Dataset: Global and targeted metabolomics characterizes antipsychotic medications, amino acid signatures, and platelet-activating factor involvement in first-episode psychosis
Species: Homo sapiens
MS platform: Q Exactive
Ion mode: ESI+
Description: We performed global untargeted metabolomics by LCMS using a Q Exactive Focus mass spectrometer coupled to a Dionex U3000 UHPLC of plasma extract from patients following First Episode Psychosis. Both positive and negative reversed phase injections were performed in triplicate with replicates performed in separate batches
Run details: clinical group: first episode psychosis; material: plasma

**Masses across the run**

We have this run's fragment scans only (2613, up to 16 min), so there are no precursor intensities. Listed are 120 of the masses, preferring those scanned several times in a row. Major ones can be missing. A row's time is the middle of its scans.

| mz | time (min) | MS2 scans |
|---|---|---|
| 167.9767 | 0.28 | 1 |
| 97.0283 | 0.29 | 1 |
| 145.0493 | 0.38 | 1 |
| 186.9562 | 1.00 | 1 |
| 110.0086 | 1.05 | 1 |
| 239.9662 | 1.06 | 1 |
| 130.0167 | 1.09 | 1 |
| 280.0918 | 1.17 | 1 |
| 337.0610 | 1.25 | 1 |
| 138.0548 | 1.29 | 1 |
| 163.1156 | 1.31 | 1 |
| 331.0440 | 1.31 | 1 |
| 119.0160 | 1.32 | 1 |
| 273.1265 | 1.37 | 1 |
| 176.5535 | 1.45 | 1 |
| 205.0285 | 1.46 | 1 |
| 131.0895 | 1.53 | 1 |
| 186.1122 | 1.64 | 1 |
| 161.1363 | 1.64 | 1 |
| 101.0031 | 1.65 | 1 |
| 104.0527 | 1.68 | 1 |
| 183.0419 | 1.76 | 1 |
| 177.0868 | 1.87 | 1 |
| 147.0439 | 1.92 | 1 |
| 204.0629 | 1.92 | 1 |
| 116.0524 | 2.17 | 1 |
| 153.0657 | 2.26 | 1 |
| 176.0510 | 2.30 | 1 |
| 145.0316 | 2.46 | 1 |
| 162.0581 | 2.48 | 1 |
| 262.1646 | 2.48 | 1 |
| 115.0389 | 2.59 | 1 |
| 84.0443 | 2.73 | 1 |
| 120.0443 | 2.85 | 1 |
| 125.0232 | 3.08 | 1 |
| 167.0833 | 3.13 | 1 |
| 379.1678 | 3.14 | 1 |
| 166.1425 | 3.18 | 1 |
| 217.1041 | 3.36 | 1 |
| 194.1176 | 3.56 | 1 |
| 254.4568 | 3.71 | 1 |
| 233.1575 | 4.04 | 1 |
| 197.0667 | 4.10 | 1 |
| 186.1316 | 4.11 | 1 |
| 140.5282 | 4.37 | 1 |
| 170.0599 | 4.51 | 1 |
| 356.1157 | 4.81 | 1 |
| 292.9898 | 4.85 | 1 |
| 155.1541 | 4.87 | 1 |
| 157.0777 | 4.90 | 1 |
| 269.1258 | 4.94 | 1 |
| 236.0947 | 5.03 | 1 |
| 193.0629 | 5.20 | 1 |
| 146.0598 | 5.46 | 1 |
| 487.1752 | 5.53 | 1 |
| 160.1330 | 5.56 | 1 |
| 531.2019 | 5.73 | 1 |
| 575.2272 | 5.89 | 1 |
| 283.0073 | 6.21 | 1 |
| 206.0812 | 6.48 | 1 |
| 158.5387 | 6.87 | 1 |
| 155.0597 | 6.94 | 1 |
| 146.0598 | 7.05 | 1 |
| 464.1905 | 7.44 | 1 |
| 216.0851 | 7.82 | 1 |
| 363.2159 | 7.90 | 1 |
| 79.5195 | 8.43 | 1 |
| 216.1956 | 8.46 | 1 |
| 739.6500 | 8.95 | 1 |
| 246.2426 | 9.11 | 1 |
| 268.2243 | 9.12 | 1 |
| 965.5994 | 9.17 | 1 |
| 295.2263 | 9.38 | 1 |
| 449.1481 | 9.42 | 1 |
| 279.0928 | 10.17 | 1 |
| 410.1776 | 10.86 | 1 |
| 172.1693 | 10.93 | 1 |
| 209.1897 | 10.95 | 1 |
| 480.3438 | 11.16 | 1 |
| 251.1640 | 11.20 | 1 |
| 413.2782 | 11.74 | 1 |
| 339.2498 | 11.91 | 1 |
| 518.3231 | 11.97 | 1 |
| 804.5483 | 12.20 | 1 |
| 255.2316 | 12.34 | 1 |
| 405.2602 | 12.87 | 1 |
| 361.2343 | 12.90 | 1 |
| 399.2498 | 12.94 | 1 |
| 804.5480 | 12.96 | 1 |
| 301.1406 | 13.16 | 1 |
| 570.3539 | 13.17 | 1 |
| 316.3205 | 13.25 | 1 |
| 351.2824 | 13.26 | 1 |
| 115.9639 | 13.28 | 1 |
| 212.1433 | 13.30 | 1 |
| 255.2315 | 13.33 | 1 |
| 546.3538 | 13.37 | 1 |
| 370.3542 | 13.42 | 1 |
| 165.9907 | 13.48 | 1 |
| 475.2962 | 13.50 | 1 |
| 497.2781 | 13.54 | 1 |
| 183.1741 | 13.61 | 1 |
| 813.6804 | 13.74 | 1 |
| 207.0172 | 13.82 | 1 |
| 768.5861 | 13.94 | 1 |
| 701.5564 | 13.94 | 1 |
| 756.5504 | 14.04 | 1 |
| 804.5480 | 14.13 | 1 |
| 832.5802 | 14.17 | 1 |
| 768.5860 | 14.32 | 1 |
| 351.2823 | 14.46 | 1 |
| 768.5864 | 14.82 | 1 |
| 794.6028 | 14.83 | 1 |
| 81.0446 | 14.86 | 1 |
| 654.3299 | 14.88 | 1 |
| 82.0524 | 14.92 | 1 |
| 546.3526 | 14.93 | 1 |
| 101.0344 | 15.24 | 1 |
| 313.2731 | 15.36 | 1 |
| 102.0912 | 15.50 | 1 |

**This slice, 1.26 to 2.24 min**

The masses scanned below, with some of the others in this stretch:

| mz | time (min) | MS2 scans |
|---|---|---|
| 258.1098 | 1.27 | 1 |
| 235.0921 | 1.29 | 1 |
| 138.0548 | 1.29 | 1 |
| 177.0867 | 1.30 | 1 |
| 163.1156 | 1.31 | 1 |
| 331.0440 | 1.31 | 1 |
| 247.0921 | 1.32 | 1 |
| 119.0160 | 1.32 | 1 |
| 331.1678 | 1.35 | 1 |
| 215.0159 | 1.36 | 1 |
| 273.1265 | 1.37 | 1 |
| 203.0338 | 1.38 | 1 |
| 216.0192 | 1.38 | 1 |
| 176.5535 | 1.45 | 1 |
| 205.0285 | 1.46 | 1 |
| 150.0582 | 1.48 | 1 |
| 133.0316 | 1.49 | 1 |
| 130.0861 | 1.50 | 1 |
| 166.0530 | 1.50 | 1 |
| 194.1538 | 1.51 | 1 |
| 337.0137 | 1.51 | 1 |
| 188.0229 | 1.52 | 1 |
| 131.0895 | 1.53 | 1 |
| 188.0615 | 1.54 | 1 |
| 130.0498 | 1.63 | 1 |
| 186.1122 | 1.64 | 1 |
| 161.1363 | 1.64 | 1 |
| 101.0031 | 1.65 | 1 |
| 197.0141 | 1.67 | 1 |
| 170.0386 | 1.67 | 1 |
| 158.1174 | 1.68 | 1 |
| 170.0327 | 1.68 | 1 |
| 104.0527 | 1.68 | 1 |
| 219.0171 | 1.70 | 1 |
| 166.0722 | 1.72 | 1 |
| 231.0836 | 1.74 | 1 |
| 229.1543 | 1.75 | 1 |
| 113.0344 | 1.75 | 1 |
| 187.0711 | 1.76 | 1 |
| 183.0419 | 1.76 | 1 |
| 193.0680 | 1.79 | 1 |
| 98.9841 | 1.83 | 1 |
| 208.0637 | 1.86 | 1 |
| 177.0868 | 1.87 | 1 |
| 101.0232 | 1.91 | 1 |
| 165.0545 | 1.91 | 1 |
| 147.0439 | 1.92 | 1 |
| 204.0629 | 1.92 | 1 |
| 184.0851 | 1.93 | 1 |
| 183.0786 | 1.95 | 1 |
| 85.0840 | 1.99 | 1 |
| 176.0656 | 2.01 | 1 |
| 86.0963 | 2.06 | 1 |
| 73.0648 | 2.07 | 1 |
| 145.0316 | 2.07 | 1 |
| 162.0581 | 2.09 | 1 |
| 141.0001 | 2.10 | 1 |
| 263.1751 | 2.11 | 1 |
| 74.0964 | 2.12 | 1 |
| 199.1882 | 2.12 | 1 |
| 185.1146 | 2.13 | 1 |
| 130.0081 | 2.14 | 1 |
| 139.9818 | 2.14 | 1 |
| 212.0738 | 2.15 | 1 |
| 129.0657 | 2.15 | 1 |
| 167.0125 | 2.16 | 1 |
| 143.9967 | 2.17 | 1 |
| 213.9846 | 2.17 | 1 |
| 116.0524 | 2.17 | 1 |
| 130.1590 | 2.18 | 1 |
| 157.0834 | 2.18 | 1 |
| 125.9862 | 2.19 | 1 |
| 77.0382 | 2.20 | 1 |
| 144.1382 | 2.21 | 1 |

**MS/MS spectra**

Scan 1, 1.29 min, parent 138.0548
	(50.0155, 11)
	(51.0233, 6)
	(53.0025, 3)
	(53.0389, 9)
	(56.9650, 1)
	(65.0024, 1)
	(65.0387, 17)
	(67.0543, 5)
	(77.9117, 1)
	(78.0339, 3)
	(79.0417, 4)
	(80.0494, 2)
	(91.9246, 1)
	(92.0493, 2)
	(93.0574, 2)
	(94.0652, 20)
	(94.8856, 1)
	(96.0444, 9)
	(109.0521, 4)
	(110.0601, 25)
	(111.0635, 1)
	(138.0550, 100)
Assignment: Composition C7H8NO2+; not identified further. (p = 1.00). Likely class: Pyridines and derivatives.
Annotated peaks:
138.0550 = C7H8NO2+ precursor
110.0601 = C6H8NO+ loss of CO
109.0521 = C6H7NO+•
96.0444 = C5H6NO+ loss of C2H2O
94.0652 = C6H8N+ loss of CO2
92.0493 = C6H6N+ loss of CH2O2
80.0494 = C5H6N+ loss of C2H2O2
79.0417 = C5H5N+•
78.0339 = C5H4N+ loss of C2H4O2
67.0543 = C5H7+ loss of C2HNO2
65.0387 = C5H5+ loss of C2H3NO2
65.0024 = C4HO+ loss of C3H7NO
53.0389 = C4H5+ loss of C3H3NO2
53.0025 = C3HO+ loss of C4H7NO
51.0233 = C4H3+ loss of C3H5NO2
50.0155 = C4H2+•

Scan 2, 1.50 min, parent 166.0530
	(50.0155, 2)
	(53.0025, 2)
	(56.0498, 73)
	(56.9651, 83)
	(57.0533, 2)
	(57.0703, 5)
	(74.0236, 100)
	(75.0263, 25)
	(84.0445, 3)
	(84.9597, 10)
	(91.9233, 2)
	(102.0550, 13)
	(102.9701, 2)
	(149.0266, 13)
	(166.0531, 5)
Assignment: [M+H]+ of C5H11NO3S, probably Methionine sulfoxide, C[S+]([O-])CCC(N)C(=O)O. (p = 0.88). Likely class: Carboxylic acids and derivatives.
Annotated peaks:
166.0531 = C5H12NO3S+ precursor
149.0266 = C5H9O3S+ loss of NH3
102.0550 = C4H8NO2+ (*CCC(N)C(=O)O)
74.0236 = C2H4NO2+ loss of C3H8OS
57.0703 = C4H9+
56.0498 = C3H6N+
Chance of each structure for C5H11NO3S [M+H]+:
Methionine sulfoxide, C[S+]([O-])CCC(N)C(=O)O: 0.88
none of these: 0.12

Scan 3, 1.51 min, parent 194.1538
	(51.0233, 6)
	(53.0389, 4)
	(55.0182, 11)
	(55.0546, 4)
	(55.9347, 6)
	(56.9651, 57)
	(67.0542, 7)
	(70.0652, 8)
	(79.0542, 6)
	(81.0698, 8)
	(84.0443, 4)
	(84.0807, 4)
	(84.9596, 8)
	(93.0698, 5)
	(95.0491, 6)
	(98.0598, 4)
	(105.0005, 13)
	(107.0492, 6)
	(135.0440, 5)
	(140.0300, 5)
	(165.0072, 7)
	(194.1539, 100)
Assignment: Ion formula probably C12H20NO+. This scan alone may not settle the call.

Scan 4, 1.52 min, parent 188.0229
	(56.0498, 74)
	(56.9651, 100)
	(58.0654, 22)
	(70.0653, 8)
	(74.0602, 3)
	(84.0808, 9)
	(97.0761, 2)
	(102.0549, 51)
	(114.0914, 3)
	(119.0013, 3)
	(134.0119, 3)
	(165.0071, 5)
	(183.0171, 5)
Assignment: By mass alone: 56.0498 C3H6N+. No confident formula. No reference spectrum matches.

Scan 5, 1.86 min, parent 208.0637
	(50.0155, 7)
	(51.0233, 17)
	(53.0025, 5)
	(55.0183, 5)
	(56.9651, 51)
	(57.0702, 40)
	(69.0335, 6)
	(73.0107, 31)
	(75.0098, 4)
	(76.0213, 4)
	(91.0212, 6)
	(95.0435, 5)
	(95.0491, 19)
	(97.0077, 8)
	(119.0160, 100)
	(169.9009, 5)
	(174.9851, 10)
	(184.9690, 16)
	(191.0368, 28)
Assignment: Composition C7H14NO4S+; not identified further. (p = 0.93).
Annotated peaks:
191.0368 = C7H11O4S+ loss of NH3
119.0160 = C4H7O2S+ loss of C3H7NO2
95.0491 = C6H7O+
91.0212 = C3H7OS+
73.0107 = C3H5S+
69.0335 = C4H5O+
57.0702 = C4H9+
55.0183 = C3H3O+
53.0025 = C3HO+
51.0233 = C4H3+
Chance of each structure for C7H13NO4S [M+H]+:
Isobuteine, CC(CSCC(N)C(=O)O)C(=O)O: 0.21
none of these: 0.79

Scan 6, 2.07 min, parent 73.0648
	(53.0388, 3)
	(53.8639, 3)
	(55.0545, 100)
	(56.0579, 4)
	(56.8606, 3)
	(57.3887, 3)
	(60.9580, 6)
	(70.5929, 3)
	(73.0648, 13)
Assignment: C4H9O+; most likely C4H8O as [M+H]+. No structure assigned. (p = 0.95).
Annotated peaks:
73.0648 = C4H9O+ precursor
55.0545 = C4H7+ loss of H2O
Chance of each structure for C4H8O [M+H]+:
Tetrahydrofuran, C1CCOC1: 0.34
Butanone, CCC(C)=O: 0.08
2-methylpropanal, CC(C)C=O: 0.06
Cyclobutanol, OC1CCC1: 0.03
none of these: 0.49

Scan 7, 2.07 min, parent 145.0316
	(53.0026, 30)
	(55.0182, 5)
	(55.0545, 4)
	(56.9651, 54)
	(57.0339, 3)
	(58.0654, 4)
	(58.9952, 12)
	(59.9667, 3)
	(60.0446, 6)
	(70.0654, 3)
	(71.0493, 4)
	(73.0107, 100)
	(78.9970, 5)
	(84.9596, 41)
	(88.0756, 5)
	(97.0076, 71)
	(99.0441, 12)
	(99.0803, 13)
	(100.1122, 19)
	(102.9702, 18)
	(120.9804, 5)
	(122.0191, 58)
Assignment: Composition C6H9O2S+; not identified further. Another ion of the same compound would help confirm this. Some main peaks are unassigned, so the spectrum may be mixed.

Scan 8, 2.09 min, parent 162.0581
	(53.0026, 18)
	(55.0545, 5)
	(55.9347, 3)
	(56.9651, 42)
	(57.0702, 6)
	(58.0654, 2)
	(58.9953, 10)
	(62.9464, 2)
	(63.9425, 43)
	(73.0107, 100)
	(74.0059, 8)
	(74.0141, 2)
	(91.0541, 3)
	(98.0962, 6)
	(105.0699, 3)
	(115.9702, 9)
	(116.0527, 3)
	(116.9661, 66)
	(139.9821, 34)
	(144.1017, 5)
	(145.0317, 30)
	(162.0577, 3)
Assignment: Composition C6H12NO2S+; not identified further. Some main peaks are unassigned, so the spectrum may be mixed.

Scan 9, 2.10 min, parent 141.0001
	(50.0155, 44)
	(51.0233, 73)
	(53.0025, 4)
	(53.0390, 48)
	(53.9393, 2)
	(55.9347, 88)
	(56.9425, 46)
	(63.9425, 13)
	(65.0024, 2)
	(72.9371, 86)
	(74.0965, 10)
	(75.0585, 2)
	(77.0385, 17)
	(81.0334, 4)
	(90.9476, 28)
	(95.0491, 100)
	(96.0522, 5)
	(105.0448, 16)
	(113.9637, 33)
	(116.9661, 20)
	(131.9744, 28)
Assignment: Composition C6H5O2S+; not identified further. Possibly formed in the source. Some main peaks are unassigned, so the spectrum may be mixed.

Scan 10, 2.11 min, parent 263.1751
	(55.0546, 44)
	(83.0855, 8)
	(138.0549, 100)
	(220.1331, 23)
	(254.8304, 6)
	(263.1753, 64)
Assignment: Ion formula probably C15H23N2O2+. (p = 0.61).
Annotated peaks:
263.1753 = C15H23N2O2+ precursor
220.1331 = C13H18NO2+ loss of C2H5N
138.0549 = C7H8NO2+
83.0855 = C6H11+
55.0546 = C4H7+
Chance of each structure for C15H22N2O2 [M+H]+:
4-(2-aminoethoxy)-N-cyclohexylbenzamide, NCCOc1ccc(C(=O)NC2CCCCC2)cc1: 0.10
none of these: 0.90

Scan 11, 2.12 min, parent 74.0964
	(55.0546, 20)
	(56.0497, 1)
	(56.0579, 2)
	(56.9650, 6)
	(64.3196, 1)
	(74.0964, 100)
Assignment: Ion formula probably C4H12N+.

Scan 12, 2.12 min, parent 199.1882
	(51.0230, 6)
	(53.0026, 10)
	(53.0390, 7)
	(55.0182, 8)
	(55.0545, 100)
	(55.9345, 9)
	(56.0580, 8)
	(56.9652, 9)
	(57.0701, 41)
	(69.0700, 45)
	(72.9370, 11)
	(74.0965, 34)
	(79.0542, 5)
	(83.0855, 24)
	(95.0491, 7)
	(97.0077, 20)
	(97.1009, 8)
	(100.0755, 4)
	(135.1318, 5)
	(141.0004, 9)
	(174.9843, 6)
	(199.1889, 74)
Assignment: By mass alone: 74.0965 C4H12N+. No confident formula. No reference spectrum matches.

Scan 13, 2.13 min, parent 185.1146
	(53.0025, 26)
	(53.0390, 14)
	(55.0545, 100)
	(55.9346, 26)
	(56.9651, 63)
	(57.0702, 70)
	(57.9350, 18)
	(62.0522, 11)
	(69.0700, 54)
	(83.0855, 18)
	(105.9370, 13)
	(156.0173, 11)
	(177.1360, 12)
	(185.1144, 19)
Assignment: By mass alone: 57.0702 C4H9+. No confident formula. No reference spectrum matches.

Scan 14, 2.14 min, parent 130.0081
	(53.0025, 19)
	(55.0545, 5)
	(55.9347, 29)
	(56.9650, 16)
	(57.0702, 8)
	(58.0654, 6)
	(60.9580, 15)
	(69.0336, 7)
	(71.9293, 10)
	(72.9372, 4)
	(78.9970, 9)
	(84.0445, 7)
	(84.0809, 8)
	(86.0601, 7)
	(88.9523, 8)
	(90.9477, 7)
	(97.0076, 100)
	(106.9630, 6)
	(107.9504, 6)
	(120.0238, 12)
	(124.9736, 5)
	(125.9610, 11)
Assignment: Reads as inorganic or metal-containing ion. (p = 0.80)

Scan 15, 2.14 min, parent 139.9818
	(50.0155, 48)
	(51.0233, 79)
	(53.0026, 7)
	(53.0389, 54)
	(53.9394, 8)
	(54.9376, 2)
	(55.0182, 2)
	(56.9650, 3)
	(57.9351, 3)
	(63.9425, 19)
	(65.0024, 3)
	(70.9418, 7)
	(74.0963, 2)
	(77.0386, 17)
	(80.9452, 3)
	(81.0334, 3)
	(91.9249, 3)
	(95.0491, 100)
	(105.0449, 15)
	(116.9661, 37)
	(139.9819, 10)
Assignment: No confident formula. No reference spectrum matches.

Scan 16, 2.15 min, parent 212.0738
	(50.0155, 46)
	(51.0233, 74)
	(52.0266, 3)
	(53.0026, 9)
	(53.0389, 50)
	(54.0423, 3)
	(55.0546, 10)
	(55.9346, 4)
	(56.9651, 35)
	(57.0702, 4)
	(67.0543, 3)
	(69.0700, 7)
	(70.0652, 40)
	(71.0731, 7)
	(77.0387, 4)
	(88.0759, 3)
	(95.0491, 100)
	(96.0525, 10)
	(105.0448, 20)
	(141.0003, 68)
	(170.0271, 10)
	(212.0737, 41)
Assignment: Ion formula probably C10H14NO2S+. (p = 0.54).
Annotated peaks:
212.0737 = C10H14NO2S+ precursor
170.0271 = C7H8NO2S+ loss of C3H6
141.0003 = C6H5O2S+ loss of C4H9N
95.0491 = C6H7O+
77.0387 = C6H5+
70.0652 = C4H8N+
69.0700 = C5H9+
55.0546 = C4H7+
53.0389 = C4H5+
53.0026 = C3HO+
51.0233 = C4H3+
50.0155 = C4H2+•
Chance of each structure for C10H13NO2S [M+H]+:
1-(benzenesulfonyl)pyrrolidine, O=S(=O)(c1ccccc1)N1CCCC1: 0.44
none of these: 0.56

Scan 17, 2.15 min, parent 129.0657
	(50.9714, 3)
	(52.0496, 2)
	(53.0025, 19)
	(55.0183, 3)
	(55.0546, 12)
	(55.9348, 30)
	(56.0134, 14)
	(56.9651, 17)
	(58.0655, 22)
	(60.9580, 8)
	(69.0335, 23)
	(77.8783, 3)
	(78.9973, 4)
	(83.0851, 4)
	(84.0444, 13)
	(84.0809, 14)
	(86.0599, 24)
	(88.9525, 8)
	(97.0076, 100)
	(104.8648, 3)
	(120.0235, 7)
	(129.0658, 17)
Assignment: Composition C5H9N2O2+; not identified further. Some main peaks are unassigned, so the spectrum may be mixed.

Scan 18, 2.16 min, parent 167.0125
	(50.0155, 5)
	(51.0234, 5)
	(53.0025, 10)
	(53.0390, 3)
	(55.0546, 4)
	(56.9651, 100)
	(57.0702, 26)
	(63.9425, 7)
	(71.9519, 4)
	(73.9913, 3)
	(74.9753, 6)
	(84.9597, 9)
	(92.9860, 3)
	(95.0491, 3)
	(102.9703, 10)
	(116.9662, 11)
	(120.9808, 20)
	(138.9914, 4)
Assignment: Reads as inorganic or metal-containing ion. (p = 0.80)

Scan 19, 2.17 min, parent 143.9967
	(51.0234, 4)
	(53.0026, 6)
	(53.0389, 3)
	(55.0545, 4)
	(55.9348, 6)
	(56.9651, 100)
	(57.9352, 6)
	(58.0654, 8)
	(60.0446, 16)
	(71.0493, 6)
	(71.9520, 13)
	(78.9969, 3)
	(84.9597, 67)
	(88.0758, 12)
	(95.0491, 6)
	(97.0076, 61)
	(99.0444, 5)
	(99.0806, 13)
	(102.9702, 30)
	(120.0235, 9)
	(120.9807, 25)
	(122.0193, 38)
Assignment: No confident formula. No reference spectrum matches.

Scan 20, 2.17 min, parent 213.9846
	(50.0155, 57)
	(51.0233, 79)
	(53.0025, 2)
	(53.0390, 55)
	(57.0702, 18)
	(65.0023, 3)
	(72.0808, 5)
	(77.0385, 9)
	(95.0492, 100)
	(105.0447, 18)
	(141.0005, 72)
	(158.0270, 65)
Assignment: No confident formula. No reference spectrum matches.

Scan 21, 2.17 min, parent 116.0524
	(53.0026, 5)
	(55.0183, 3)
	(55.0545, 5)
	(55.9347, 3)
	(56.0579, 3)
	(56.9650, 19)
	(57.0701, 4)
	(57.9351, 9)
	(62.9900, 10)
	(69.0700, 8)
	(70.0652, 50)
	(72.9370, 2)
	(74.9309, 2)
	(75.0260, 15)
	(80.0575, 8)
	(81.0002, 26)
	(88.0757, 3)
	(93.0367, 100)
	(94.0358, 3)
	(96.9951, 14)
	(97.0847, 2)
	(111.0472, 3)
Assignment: Reads as aluminium adduct ion (AlC3H9N2O+). This scan alone may not settle the call. (p = 0.73)

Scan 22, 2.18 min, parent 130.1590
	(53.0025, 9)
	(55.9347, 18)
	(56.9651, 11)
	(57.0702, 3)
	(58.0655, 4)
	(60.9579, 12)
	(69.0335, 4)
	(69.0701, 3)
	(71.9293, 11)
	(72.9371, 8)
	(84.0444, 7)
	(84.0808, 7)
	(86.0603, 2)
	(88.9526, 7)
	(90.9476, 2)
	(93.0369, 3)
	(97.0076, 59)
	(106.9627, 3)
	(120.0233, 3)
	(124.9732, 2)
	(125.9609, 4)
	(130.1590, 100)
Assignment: Ion formula probably C8H20N+. This spectrum alone may not be enough to confirm it. Some main peaks are unassigned, so the spectrum may be mixed.

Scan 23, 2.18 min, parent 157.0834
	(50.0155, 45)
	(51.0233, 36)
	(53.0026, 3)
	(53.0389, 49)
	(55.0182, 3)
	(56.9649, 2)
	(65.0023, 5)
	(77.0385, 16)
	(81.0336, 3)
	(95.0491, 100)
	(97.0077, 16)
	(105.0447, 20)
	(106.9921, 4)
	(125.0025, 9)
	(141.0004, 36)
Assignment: Ion formula probably C6H14NaO3+. This spectrum alone may not be enough to confirm it.

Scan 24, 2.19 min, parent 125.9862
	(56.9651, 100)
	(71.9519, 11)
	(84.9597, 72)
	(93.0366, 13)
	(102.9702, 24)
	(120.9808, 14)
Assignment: Reads as inorganic or metal-containing ion. (p = 0.80)

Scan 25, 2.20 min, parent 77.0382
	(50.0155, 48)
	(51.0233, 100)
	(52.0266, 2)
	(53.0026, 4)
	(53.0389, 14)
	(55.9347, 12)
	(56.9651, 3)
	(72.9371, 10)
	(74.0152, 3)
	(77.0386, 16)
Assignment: Tentatively Phenol, Oc1ccccc1 (C6H6O, [M+H-H2O]+). (p = 0.68).
Annotated peaks:
77.0386 = C6H5+ precursor
51.0233 = C4H3+ loss of C2H2
50.0155 = C4H2+•
Chance of each structure for C6H6O [M+H-H2O]+:
Phenol, Oc1ccccc1: 0.68
none of these: 0.32

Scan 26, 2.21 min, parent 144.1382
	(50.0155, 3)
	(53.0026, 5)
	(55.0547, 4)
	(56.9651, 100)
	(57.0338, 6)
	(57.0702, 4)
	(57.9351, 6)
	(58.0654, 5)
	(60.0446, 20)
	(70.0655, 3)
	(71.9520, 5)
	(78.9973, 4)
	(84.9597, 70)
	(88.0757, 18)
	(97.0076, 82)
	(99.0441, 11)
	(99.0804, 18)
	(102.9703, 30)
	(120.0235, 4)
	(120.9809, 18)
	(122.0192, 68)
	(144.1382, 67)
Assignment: Ion formula probably C8H18NO+. This spectrum alone may not be enough to confirm it. Some main peaks are unassigned, so the spectrum may be mixed.

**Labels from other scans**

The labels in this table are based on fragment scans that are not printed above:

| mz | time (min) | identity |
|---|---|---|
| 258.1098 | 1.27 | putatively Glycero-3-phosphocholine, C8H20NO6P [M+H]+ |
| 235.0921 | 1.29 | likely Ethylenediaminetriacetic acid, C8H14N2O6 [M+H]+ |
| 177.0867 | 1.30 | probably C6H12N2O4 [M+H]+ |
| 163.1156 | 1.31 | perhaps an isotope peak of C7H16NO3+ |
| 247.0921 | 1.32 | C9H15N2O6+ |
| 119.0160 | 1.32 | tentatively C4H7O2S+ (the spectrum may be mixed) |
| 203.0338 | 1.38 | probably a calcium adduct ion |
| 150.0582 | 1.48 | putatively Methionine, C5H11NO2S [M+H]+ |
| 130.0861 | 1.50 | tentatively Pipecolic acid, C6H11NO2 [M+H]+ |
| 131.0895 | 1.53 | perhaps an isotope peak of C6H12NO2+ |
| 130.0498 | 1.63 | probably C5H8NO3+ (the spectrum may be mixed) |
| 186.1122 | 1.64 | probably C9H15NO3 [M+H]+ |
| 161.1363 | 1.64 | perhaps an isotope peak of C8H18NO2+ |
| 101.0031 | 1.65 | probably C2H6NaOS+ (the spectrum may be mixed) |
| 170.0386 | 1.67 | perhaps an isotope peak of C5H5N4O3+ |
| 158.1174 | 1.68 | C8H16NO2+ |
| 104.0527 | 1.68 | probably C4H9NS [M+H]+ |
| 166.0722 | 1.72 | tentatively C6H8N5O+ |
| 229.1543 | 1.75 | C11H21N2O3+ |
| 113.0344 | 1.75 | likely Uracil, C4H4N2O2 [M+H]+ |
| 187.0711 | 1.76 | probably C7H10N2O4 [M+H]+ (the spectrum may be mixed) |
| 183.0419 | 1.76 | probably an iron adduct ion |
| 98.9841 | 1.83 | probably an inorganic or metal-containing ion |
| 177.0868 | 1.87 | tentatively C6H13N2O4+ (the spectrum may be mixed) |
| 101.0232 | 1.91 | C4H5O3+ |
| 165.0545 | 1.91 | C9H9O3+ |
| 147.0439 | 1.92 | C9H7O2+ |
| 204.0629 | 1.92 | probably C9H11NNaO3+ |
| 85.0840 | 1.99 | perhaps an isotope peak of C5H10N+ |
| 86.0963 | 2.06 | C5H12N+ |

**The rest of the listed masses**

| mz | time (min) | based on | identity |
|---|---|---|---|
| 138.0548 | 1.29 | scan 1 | C7H8NO2+ |
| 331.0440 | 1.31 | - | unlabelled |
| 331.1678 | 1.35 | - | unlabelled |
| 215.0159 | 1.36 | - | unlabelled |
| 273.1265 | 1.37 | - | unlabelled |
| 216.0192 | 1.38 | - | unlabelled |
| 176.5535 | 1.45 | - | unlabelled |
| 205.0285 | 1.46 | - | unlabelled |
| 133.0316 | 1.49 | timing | probably [M+H-NH3]+ of the molecule that gives 150.0582 (putatively Methionine) |
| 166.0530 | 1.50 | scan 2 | likely Methionine sulfoxide, C5H11NO3S [M+H]+ |
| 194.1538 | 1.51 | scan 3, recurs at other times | tentatively C12H20NO+ (perhaps background, or a peak's tail) |
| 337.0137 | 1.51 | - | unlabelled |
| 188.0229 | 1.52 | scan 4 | unlabelled |
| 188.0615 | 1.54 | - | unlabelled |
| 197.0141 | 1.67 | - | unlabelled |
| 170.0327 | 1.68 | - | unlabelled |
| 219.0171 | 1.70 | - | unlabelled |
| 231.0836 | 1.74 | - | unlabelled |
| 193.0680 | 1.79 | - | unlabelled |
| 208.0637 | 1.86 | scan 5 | C7H14NO4S+ |
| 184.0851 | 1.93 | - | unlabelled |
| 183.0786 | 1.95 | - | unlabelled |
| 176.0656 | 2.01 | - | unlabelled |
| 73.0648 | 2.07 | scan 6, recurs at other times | probably C4H8O [M+H]+ (perhaps background, or a peak's tail) |
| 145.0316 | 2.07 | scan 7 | probably C6H9O2S+ (the spectrum may be mixed) |
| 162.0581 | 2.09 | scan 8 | probably C6H12NO2S+ (the spectrum may be mixed) |
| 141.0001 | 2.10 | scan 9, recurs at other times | probably C6H5O2S+ (the spectrum may be mixed) (perhaps background, or a peak's tail) |
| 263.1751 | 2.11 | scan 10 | tentatively C15H23N2O2+ |
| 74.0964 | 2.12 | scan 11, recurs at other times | tentatively C4H12N+ (perhaps background, or a peak's tail) |
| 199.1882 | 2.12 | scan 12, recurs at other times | unlabelled (perhaps background, or a peak's tail) |
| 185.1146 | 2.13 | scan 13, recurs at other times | unlabelled (perhaps background, or a peak's tail) |
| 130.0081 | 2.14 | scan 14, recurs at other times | probably an inorganic or metal-containing ion (perhaps background, or a peak's tail) |
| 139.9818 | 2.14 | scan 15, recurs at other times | unlabelled (perhaps background, or a peak's tail) |
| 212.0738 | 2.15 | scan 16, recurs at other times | tentatively C10H14NO2S+ (perhaps background, or a peak's tail) |
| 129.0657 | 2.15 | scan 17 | probably C5H9N2O2+ (the spectrum may be mixed) |
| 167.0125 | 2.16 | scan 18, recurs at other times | probably an inorganic or metal-containing ion (perhaps background, or a peak's tail) |
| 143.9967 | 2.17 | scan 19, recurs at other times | unlabelled (perhaps background, or a peak's tail) |
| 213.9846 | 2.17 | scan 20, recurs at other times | unlabelled (perhaps background, or a peak's tail) |
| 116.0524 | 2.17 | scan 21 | probably an aluminium adduct ion |
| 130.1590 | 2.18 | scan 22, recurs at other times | tentatively C8H20N+ (the spectrum may be mixed) (perhaps background, or a peak's tail) |
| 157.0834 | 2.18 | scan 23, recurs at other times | tentatively C6H14NaO3+ (perhaps background, or a peak's tail) |
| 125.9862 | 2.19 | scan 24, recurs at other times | probably an inorganic or metal-containing ion (perhaps background, or a peak's tail) |
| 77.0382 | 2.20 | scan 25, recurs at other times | tentatively Phenol, C6H6O [M+H-H2O]+ (perhaps background, or a peak's tail) |
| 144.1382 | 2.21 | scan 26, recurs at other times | tentatively C8H18NO+ (the spectrum may be mixed) (perhaps background, or a peak's tail) |

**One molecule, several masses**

- At 1.48 min, 2 masses probably come from one molecule, putatively Methionine (C5H11NO2S): 150.0582 [M+H]+ and 133.0316 [M+H-NH3]+.